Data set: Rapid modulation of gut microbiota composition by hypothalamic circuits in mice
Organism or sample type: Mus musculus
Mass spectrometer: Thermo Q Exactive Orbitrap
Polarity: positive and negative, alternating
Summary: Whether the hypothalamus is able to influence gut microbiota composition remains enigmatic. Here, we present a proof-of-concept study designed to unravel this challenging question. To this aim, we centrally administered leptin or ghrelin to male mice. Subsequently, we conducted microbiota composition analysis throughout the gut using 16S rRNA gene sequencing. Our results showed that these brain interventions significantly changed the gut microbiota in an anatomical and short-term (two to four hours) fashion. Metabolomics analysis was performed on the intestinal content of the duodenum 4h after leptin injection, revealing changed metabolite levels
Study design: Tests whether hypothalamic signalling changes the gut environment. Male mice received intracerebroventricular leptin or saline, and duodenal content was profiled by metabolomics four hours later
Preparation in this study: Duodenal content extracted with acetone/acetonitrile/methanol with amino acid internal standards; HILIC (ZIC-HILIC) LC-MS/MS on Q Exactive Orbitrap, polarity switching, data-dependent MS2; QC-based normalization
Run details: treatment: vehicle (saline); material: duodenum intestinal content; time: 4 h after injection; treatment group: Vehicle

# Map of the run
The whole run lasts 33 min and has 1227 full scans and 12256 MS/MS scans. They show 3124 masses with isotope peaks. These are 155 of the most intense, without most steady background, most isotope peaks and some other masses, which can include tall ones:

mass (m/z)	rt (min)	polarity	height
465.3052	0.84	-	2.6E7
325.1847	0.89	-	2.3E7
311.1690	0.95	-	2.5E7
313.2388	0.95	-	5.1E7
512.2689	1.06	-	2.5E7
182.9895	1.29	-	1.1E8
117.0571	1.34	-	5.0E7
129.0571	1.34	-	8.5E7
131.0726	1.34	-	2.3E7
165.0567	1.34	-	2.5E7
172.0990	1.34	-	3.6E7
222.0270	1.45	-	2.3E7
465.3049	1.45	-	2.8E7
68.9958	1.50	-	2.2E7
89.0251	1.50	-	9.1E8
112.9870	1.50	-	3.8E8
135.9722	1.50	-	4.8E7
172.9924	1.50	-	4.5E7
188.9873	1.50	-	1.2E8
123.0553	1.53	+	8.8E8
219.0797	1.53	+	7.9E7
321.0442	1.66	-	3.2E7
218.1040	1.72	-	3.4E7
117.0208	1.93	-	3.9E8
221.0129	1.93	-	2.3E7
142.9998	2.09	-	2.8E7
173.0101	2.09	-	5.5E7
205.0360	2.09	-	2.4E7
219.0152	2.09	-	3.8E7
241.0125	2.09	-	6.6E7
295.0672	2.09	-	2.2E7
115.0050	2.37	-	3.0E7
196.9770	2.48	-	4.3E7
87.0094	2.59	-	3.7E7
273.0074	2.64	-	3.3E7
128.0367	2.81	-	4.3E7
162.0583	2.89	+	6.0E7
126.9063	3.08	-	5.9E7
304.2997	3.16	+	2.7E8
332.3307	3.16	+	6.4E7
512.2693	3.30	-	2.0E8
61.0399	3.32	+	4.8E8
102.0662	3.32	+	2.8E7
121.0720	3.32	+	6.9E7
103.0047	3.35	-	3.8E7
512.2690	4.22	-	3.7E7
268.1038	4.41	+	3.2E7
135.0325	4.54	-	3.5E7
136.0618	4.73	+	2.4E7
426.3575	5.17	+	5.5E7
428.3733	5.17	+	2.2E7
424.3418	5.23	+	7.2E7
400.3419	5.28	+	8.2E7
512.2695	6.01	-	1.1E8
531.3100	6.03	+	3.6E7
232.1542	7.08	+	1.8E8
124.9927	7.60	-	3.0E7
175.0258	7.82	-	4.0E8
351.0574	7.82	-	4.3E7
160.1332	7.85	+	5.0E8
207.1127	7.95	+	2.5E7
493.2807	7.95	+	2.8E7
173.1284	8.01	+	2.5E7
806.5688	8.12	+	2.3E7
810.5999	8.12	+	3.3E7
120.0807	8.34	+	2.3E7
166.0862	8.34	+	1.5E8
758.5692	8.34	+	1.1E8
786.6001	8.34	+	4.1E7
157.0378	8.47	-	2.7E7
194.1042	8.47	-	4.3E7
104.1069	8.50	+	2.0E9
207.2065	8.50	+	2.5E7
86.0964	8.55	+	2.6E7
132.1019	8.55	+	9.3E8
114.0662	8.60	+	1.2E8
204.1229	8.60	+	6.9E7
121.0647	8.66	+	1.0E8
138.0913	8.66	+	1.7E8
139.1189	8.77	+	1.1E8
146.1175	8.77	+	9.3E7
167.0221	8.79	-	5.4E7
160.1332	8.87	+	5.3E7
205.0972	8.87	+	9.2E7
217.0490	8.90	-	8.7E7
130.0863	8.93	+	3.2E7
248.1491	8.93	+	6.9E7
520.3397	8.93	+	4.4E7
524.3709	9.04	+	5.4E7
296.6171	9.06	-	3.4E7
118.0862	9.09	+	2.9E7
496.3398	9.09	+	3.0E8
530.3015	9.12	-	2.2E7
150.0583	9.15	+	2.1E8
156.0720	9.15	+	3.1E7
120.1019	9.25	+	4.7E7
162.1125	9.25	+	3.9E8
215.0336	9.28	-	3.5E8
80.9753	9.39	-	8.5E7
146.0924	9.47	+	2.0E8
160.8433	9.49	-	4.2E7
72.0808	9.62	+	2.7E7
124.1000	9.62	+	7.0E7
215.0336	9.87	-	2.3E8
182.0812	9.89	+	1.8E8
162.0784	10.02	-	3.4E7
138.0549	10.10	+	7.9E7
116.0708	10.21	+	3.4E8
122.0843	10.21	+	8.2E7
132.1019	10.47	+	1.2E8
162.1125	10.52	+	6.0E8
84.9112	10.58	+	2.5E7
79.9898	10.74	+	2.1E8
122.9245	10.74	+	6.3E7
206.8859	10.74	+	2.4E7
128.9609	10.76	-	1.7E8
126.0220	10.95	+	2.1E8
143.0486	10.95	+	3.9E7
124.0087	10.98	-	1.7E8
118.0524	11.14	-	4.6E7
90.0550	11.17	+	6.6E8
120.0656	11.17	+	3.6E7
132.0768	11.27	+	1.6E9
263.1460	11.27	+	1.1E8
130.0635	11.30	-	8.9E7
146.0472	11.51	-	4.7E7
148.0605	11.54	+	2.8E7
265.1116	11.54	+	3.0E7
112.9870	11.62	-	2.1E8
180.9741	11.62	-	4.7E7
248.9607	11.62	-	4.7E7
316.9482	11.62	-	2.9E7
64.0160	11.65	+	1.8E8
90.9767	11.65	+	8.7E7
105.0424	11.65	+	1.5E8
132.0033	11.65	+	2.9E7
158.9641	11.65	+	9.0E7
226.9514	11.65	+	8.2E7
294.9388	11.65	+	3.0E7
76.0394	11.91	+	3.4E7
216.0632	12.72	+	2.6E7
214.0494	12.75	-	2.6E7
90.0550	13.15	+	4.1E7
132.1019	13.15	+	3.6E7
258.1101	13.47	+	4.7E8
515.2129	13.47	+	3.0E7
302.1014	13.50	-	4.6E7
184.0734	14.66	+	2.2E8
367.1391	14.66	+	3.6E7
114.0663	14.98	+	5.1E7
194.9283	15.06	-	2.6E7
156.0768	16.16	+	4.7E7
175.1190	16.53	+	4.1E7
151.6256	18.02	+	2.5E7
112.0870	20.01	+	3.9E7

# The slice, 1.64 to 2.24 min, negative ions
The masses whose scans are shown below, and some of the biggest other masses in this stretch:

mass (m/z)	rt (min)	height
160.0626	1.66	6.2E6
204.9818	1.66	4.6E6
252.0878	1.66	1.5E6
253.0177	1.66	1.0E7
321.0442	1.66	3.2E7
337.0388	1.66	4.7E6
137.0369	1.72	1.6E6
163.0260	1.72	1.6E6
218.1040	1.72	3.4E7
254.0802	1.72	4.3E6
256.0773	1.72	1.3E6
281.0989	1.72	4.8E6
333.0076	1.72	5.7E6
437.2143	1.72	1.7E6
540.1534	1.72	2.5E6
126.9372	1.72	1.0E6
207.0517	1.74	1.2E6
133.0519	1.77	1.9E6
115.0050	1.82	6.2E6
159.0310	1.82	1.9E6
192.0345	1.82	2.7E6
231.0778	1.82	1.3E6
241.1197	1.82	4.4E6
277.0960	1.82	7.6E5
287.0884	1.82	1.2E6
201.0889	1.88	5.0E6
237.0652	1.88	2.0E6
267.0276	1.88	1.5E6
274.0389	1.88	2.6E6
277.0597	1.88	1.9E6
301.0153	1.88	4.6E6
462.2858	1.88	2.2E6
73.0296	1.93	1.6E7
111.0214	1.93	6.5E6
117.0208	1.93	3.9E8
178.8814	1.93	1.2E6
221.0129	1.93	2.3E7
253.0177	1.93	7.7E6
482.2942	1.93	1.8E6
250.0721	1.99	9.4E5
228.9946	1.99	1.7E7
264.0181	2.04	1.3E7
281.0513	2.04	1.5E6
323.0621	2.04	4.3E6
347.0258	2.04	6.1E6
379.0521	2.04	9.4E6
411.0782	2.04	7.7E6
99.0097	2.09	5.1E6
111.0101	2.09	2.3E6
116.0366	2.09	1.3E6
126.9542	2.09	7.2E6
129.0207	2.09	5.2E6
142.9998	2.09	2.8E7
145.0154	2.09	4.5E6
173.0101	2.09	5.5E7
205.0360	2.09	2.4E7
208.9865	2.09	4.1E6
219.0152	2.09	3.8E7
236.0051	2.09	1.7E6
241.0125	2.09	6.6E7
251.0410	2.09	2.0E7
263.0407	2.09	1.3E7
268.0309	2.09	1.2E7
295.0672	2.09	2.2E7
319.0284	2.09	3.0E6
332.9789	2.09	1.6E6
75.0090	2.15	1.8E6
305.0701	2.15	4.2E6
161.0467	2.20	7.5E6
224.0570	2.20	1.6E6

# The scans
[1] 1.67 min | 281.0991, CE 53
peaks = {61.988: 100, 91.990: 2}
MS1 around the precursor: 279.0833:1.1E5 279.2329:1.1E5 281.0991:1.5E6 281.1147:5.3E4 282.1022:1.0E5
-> Best ion formula, uncertain: C9H17N2O8-. (p = 0.76)

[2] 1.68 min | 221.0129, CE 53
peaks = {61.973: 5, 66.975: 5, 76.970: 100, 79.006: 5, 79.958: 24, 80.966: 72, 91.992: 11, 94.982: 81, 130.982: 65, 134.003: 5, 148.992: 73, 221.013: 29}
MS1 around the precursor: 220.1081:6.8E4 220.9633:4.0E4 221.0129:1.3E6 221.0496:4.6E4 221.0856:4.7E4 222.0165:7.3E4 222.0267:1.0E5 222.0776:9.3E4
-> Reads as inorganic or metal-containing ion. (p = 0.80)

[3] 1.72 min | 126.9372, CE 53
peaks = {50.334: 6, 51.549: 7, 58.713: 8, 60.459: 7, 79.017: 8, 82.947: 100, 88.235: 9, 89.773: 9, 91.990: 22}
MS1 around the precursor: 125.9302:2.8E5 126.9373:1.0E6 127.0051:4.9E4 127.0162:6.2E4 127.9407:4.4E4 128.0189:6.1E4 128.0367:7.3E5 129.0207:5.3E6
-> Best ion formula, uncertain: C2HCl2O2-. (p = 0.54).
Peak assignments: 82.947: CHCl2- (CO2 lost)
Candidates for C2H2Cl2O2 [M-H]-, with the chance of each: Dichloroacetic acid, O=C(O)C(Cl)Cl: 0.12; 2,2-dichloroethene-1,1-diol, OC(O)=C(Cl)Cl: 0.04; not listed: 0.84

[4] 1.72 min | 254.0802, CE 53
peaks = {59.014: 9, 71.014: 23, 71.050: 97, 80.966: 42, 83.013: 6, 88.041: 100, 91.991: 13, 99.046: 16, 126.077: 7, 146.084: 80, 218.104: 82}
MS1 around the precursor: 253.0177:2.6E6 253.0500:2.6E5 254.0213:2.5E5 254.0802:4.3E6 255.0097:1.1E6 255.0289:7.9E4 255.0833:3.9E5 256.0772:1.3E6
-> Likely pantothenic acid, CC(C)(CO)C(O)C(=O)NCCC(=O)O (C9H17NO5, [M+Cl]-). (p = 0.86). Class: Organooxygen compounds.
Peak assignments: 59.014: C2H3O2- acetate or sugar cross-ring ion; 71.014: C3H3O2-; 71.050: C4H7O-; 88.041: C3H6NO2-; 91.991: C2H3ClNO-; 99.046: C5H7O2-; 218.104: C9H16NO5- (HCl lost)
Candidates for C9H17NO5 [M+Cl]-, with the chance of each: pantothenic acid, CC(C)(CO)C(O)C(=O)NCCC(=O)O: 0.86; not listed: 0.14

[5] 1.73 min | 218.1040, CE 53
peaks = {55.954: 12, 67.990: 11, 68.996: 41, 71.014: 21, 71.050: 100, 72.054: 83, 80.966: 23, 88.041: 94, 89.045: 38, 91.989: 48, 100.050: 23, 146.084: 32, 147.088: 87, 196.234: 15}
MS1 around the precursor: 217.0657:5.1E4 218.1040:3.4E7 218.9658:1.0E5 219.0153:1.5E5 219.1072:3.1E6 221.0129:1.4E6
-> Appears at about the same time as scan 4, and the two masses fit one molecule, C9H17NO5, as [M+Cl]- there and [M-H]- here. [M-H]- of C9H17NO5; probably pantothenic acid, CC(C)(CO)C(O)C(=O)NCCC(=O)O or a near isomer.

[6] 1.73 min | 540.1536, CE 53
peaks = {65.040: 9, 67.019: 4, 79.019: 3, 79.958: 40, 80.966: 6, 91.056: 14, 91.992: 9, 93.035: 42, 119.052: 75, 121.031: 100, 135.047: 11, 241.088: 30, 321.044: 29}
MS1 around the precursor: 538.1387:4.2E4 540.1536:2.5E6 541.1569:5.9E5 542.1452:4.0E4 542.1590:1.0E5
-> Small ions: 91.056 C7H7-, 65.040 C5H5-.

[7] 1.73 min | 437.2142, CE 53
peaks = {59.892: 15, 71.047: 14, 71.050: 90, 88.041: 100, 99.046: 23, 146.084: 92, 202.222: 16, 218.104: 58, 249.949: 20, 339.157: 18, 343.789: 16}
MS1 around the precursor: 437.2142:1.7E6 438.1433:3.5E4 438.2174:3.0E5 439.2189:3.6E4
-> Elutes with scan 4, and together they fit one molecule, C9H17NO5, as [M+Cl]- there and [2M-H]- here. The ion is then C18H33N2O10-.
Peak assignments: 71.050: C4H7O-; 88.041: C3H6NO2-; 99.046: C5H7O2-; 218.104: C9H16NO5-; 339.157: C16H23N2O6-

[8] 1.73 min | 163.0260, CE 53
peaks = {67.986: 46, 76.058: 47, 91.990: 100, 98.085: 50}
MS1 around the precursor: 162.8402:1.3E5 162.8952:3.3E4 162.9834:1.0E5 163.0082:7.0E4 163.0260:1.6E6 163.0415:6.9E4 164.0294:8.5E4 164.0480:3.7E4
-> Best ion formula, uncertain: C6H3N4O2-.

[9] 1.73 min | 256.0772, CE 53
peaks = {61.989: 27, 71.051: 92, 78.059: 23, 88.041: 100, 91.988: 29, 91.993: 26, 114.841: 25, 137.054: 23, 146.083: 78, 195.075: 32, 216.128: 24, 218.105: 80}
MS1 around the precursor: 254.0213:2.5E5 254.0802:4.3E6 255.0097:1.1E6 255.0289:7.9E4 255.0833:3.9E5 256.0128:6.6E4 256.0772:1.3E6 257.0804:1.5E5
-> The ion is C9H17ClNO5-. What was isolated is the M+2 isotope of that ion. (p = 0.95)

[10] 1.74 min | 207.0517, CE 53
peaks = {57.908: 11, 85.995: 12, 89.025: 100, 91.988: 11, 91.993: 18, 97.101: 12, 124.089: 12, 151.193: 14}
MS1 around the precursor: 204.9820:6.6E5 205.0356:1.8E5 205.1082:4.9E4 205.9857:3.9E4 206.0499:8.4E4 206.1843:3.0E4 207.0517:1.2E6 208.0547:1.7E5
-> Best ion formula, uncertain: C7H11O7-. This scan alone may not settle the call. (p = 0.82).
Peak assignments: 89.025: C3H5O3-

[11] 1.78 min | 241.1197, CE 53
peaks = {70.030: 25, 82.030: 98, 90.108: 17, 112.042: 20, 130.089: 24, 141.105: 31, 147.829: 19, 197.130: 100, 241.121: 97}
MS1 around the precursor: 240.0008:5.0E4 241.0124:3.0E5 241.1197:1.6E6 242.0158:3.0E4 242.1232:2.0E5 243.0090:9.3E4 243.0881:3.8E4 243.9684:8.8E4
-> C11H17N2O4-; most likely C11H18N2O4 as [M-H]-. No structure assigned. (p = 0.95). Class: Carboxylic acids and derivatives.
Peak assignments: 70.030: C3H4NO-; 82.030: C4H4NO-; 197.130: C10H17N2O2- (CO2 lost); 241.121: precursor
Candidates for C11H18N2O4 [M-H]-, with the chance of each: Pyroglutamylleucine, CC(C)CC(NC(=O)C1CCC(=O)N1)C(=O)O: 0.41; PyroglutamylIsoleucine, CCC(C)C(NC(=O)C1CCC(=O)N1)C(=O)O: 0.28; 2-[(5-oxopyrrolidine-2-carbonyl)amino]hexanoic acid, CCCCC(NC(=O)C1CCC(=O)N1)C(=O)O: 0.05; not listed: 0.26

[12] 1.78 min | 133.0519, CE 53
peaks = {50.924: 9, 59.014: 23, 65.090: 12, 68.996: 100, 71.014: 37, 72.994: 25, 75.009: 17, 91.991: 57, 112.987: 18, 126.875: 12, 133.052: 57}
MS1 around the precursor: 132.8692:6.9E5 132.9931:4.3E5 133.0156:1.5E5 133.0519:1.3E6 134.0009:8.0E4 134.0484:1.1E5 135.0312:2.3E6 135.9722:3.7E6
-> Small ions: 75.009 C2H3O3-, 72.994 C2HO3-, 71.014 C3H3O2-, 59.014 C2H3O2-.

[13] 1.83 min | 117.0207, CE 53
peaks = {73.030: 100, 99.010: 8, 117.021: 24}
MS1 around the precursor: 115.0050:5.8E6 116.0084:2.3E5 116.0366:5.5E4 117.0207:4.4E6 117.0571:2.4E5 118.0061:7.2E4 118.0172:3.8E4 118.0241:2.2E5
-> Reads as inorganic or metal-containing ion. This scan alone may not settle the call. (p = 0.78)

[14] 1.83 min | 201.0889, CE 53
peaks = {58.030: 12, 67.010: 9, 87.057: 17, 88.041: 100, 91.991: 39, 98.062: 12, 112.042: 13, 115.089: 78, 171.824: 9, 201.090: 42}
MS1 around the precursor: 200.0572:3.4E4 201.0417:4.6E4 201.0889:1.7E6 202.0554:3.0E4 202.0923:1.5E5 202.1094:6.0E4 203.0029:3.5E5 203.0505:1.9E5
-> [M-H]- of C8H14N2O4; probably 2-[[(2S)-2-acetamidopropanoyl]amino]propanoic acid, CC(=O)NC(C)C(=O)NC(C)C(=O)O or a near isomer. (p = 0.72). Class: Carboxylic acids and derivatives.
Peak assignments: 58.030: C2H4NO-; 87.057: C3H7N2O-; 88.041: C3H6NO2-; 98.062: C5H8NO-; 201.090: precursor

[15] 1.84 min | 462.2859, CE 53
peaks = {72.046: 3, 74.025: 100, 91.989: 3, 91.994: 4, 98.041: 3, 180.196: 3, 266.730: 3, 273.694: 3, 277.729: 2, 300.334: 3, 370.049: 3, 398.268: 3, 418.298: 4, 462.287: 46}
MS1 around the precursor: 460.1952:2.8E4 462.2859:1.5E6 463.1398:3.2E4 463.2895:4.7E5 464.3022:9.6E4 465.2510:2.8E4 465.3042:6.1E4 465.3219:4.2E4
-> Best ion formula, uncertain: C26H40NO6-. This scan alone may not settle the call. (p = 0.84).
Peak assignments: 74.025: C2H4NO2-; 462.287: precursor
Candidates for C26H41NO6 [M-H]-, with the chance of each: 7-oxo-glycodeoxycholate, CC(CCC(=O)NCC(=O)O)C1CCC2C3C(=O)CC4CC(O)CCC4(C)C3CC(O)C12C: 0.26; not listed: 0.74

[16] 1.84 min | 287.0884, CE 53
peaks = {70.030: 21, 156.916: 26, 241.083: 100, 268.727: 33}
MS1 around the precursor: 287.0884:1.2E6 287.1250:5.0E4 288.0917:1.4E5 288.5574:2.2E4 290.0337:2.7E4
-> The ion is C11H15N2O7-. (p = 1.00).
Peak assignments: 70.030: C3H4NO-; 241.083: C10H13N2O5- (CH2O2 lost)

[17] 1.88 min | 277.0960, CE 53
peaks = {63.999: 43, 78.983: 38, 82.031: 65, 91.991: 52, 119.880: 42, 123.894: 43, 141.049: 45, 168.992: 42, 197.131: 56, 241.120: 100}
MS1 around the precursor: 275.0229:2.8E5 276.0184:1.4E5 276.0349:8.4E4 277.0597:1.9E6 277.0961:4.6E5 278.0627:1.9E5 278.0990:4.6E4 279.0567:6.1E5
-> Comes out with scan 11, and together they fit one molecule, C11H18N2O4, as [M-H]- there and [M+Cl]- here. That would make the ion C11H18ClN2O4-.

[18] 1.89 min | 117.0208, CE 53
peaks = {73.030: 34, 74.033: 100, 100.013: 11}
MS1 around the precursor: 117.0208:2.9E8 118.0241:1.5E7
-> Reads as inorganic or metal-containing ion. This scan alone may not settle the call. (p = 0.78)

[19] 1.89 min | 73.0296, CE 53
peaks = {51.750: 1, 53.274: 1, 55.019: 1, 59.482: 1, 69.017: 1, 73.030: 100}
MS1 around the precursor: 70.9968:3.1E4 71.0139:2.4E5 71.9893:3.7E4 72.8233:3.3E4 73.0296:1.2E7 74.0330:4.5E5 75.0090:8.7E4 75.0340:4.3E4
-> Best ion formula, uncertain: C3H5O2-. This scan alone may not settle the call.

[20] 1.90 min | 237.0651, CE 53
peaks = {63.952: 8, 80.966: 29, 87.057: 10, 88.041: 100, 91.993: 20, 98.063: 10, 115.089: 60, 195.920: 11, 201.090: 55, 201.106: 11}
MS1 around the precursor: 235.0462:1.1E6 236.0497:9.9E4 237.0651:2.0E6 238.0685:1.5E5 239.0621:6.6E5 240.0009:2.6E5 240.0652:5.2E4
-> Appears at about the same time as scan 14, and the two masses fit one molecule, C8H14N2O4, as [M-H]- there and [M+Cl]- here. That would make the ion C8H14ClN2O4-.

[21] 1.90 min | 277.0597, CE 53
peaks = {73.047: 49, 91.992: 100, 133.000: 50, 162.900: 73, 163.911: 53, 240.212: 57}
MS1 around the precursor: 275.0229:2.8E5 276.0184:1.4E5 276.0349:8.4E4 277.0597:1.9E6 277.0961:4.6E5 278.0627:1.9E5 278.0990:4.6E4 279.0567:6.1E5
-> Tentatively Thymidine, Cc1cn(C2CC(O)C(CO)O2)c(=O)[nH]c1=O (C10H14N2O5, [M+Cl]-). Some main peaks are unassigned, so the spectrum may be mixed.

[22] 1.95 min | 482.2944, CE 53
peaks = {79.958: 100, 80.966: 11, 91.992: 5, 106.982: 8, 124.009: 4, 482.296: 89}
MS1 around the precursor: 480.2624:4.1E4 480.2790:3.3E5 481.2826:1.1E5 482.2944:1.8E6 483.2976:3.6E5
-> C26H44NO5S-; most likely C26H45NO5S as [M-H]-. No structure assigned. (p = 0.99). Class: Steroids and steroid derivatives.
Peak assignments: 80.966: HO3S-; 482.296: precursor
Candidates for C26H45NO5S [M-H]-, with the chance of each: CC(CCC(=O)O)C1CCC2C3CCC4CC(NCCS(=O)(=O)O)CCC4(C)C3CCC12C: 0.16; CC(CCC(=O)NCCS(=O)(=O)O)C1CCC2C3C(O)CC4CCCCC4(C)C3CCC12C: 0.12; Taurolithocholic acid, CC(CCC(=O)NCCS(=O)(=O)O)C1CCC2C3CCC4CC(O)CCC4(C)C3CCC12C: 0.05; not listed: 0.67

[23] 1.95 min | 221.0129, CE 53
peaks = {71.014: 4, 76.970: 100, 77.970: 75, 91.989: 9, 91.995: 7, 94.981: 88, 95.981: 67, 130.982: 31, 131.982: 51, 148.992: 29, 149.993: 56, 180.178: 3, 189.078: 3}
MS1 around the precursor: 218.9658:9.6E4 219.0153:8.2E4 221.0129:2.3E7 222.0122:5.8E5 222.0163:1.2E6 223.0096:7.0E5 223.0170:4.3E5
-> Reads as inorganic or metal-containing ion. (p = 0.80)

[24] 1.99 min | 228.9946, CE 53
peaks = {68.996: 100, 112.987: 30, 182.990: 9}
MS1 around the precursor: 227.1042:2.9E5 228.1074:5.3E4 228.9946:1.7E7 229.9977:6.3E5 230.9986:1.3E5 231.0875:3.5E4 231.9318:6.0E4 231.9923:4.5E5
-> Best ion formula, uncertain: C4H3F6O4-. (p = 0.84).
Peak assignments: 68.996: CF3-; 182.990: C3HF6O2- (CH2O2 lost)

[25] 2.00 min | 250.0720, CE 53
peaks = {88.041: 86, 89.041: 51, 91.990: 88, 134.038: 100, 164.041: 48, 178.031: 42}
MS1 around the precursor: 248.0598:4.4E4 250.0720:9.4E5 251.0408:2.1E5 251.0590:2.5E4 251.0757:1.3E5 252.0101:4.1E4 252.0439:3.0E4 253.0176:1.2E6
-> Best ion formula, uncertain: C12H12NO5-. (p = 0.86).
Peak assignments: 88.041: C3H6NO2-; 89.041: C7H5-; 134.038: C8H6O2-•
Candidates for C12H13NO5 [M-H]-, with the chance of each: O=C(O)CCNC(=O)C=Cc1ccc(O)c(O)c1: 0.19; CC(NC(=O)C=Cc1ccc(O)c(O)c1)C(=O)O: 0.14; N-feruloylglycine, COc1cc(C=CC(=O)NCC(=O)O)ccc1O: 0.08; COc1cc(C=CC(=O)O)ccc1OCC(N)=O: 0.05; not listed: 0.54

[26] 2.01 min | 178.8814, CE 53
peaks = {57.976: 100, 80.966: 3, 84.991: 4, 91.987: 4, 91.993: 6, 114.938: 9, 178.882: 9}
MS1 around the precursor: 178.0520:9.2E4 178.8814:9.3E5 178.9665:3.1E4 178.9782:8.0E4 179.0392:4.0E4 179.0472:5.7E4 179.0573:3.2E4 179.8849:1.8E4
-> Reads as inorganic or metal-containing ion. (p = 0.80)

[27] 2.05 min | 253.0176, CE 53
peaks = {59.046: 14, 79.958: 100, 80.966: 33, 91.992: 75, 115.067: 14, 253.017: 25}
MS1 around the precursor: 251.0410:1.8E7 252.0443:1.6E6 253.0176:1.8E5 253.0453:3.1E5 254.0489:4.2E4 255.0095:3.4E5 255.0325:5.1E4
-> C11H9O5S-; most likely C11H10O5S as [M-H]-. No structure assigned. (p = 0.80) The spectrum may be mixed.
Peak assignments: 80.966: HO3S-; 253.017: precursor
Candidates for C11H10O5S [M-H]-, with the chance of each: menadione sulfonic acid, CC1(S(=O)(=O)O)CC(=O)c2ccccc2C1=O: 0.41; 1-hydroxy-2-methyl-4-oxonaphthalene-1-sulfonic acid, CC1=CC(=O)c2ccccc2C1(O)S(=O)(=O)O: 0.04; not listed: 0.55

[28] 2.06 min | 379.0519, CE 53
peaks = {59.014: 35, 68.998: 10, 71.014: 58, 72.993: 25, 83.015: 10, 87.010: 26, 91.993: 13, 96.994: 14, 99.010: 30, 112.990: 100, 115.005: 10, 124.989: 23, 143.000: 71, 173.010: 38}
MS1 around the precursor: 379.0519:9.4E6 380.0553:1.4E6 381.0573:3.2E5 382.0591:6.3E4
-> Small ions: 72.993 C2HO3-, 71.014 C3H3O2-, 59.014 C2H3O2-.

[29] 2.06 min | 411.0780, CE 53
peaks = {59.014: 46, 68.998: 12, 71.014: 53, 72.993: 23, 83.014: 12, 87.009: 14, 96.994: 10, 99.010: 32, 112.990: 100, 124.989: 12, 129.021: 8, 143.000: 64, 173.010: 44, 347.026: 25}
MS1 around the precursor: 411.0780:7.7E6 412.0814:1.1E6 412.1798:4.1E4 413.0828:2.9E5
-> Best ion formula, uncertain: C14H19O14-. (p = 0.75).
Peak assignments: 59.014: C2H3O2-; 68.998: C3HO2-; 71.014: C3H3O2-; 72.993: C2HO3-; 83.014: C4H3O2-; 87.009: C3H3O3-; 96.994: C4HO3-; 99.010: C4H3O3-; 173.010: C6H5O6-; 347.026: C12H11O12-

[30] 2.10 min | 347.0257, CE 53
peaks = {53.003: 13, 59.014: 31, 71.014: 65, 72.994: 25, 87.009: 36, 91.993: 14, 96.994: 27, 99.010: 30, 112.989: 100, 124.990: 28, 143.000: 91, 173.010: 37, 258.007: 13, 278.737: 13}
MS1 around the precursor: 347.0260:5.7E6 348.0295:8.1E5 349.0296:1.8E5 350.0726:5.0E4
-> Appears at about the same time as scan 29, whose fragments include this mass, so it may be a piece formed before the scan. Going by this scan only: Best ion formula, uncertain: C12H11O12-.

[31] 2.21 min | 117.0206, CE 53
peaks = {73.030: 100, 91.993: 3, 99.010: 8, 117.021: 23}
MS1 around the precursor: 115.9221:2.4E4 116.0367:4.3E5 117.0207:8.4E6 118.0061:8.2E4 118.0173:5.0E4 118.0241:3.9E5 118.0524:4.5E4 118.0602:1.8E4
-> Best ion formula, uncertain: C5HN4-. Another ion of the same compound would help confirm this.

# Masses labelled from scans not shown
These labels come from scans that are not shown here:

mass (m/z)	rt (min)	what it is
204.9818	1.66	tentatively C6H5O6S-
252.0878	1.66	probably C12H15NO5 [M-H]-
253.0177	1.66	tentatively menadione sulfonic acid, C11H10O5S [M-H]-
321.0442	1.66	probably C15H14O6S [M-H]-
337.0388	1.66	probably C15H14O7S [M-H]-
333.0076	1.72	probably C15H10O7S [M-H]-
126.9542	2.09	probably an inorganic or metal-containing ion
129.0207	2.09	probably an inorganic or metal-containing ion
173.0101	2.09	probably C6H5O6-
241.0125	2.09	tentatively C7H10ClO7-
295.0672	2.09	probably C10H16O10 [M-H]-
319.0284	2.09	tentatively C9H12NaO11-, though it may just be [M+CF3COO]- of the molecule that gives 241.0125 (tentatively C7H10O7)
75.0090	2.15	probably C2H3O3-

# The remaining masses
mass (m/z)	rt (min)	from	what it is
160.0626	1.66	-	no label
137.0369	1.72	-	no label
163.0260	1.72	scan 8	tentatively C6H3N4O2-
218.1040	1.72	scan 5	likely pantothenic acid or an isomer, C9H17NO5 [M-H]-
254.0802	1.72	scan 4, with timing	probably [M+Cl]- of the molecule that gives 218.1040 (likely pantothenic acid or an isomer)
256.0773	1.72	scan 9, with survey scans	probably an isotope peak of 254.0802
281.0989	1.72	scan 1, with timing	probably [M+NO3]- of the molecule that gives 218.1040 (likely pantothenic acid or an isomer)
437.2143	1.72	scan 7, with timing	probably [2M-H]- of the molecule that gives 218.1040 (likely pantothenic acid or an isomer)
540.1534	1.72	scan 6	no label
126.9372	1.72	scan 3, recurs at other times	tentatively C2HCl2O2- (perhaps background, or a peak's tail)
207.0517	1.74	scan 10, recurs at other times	tentatively C7H11O7- (perhaps background, or a peak's tail)
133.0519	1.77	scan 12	no label
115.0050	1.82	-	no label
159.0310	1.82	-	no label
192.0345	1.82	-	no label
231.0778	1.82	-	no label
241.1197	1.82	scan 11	probably C11H18N2O4 [M-H]-
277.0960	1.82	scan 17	probably C11H18ClN2O4- (the spectrum may be mixed)
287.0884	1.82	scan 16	C11H15N2O7-
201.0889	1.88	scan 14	likely 2-[[(2S)-2-acetamidopropanoyl]amino]propanoic acid or an isomer, C8H14N2O4 [M-H]-
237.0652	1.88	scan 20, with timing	probably [M+Cl]- of the molecule that gives 201.0889 (C8H14N2O4)
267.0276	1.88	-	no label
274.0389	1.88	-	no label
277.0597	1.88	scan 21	tentatively Thymidine, C10H14N2O5 [M+Cl]- (the spectrum may be mixed)
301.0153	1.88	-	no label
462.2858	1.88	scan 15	tentatively C26H40NO6-
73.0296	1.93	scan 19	tentatively C3H5O2-
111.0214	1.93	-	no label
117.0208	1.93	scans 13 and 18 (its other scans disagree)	probably an inorganic or metal-containing ion
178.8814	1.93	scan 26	probably an inorganic or metal-containing ion
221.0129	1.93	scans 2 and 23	probably an inorganic or metal-containing ion
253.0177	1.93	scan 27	probably C11H10O5S [M-H]- (the spectrum may be mixed)
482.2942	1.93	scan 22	probably C26H45NO5S [M-H]-
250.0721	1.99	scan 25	tentatively C12H12NO5-
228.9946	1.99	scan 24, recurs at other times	tentatively C4H3F6O4- (perhaps background, or a peak's tail)
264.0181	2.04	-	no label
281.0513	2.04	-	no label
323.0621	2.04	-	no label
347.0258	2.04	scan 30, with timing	C12H11O12-, probably an in-source fragment of the molecule that gives 411.0782 (tentatively C14H19O14-)
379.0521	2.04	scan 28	no label
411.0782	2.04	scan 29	tentatively C14H19O14-
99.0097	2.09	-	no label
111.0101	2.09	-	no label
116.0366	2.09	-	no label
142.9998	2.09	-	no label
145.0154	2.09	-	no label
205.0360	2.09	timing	probably [M-H]- of the molecule that gives 241.0125 (tentatively C7H10O7)
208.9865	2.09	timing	probably [M+Cl]- of the molecule that gives 173.0101 (C6H6O6)
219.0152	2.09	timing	probably [M+HCOO]- of the molecule that gives 173.0101 (C6H6O6)
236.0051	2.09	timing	probably [M+NO3]- of the molecule that gives 173.0101 (C6H6O6)
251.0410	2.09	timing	probably [M+HCOO]- of the molecule that gives 241.0125 (tentatively C7H10O7)
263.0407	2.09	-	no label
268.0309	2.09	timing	probably [M+NO3]- of the molecule that gives 241.0125 (tentatively C7H10O7)
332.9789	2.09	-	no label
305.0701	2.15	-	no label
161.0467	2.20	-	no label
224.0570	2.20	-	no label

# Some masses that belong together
- At 1.72 min, 4 masses probably come from one molecule, likely pantothenic acid or an isomer (C9H17NO5): 218.1040 [M-H]-, 254.0802 [M+Cl]-, 281.0989 [M+NO3]- and 437.2143 [2M-H]-.
- At 1.88 min, 2 masses probably come from one molecule, likely 2-[[(2S)-2-acetamidopropanoyl]amino]propanoic acid or an isomer (C8H14N2O4): 201.0889 [M-H]- and 237.0652 [M+Cl]-.
- At 2.09 min, 4 masses probably come from one molecule, C7H10O7: 241.0125 [M+Cl]-, 205.0360 [M-H]-, 251.0410 [M+HCOO]- and 268.0309 [M+NO3]-.
- At 2.09 min, 4 masses probably come from one molecule, C6H6O6: 173.0101 [M-H]-, 219.0152 [M+HCOO]-, 208.9865 [M+Cl]- and 236.0051 [M+NO3]-.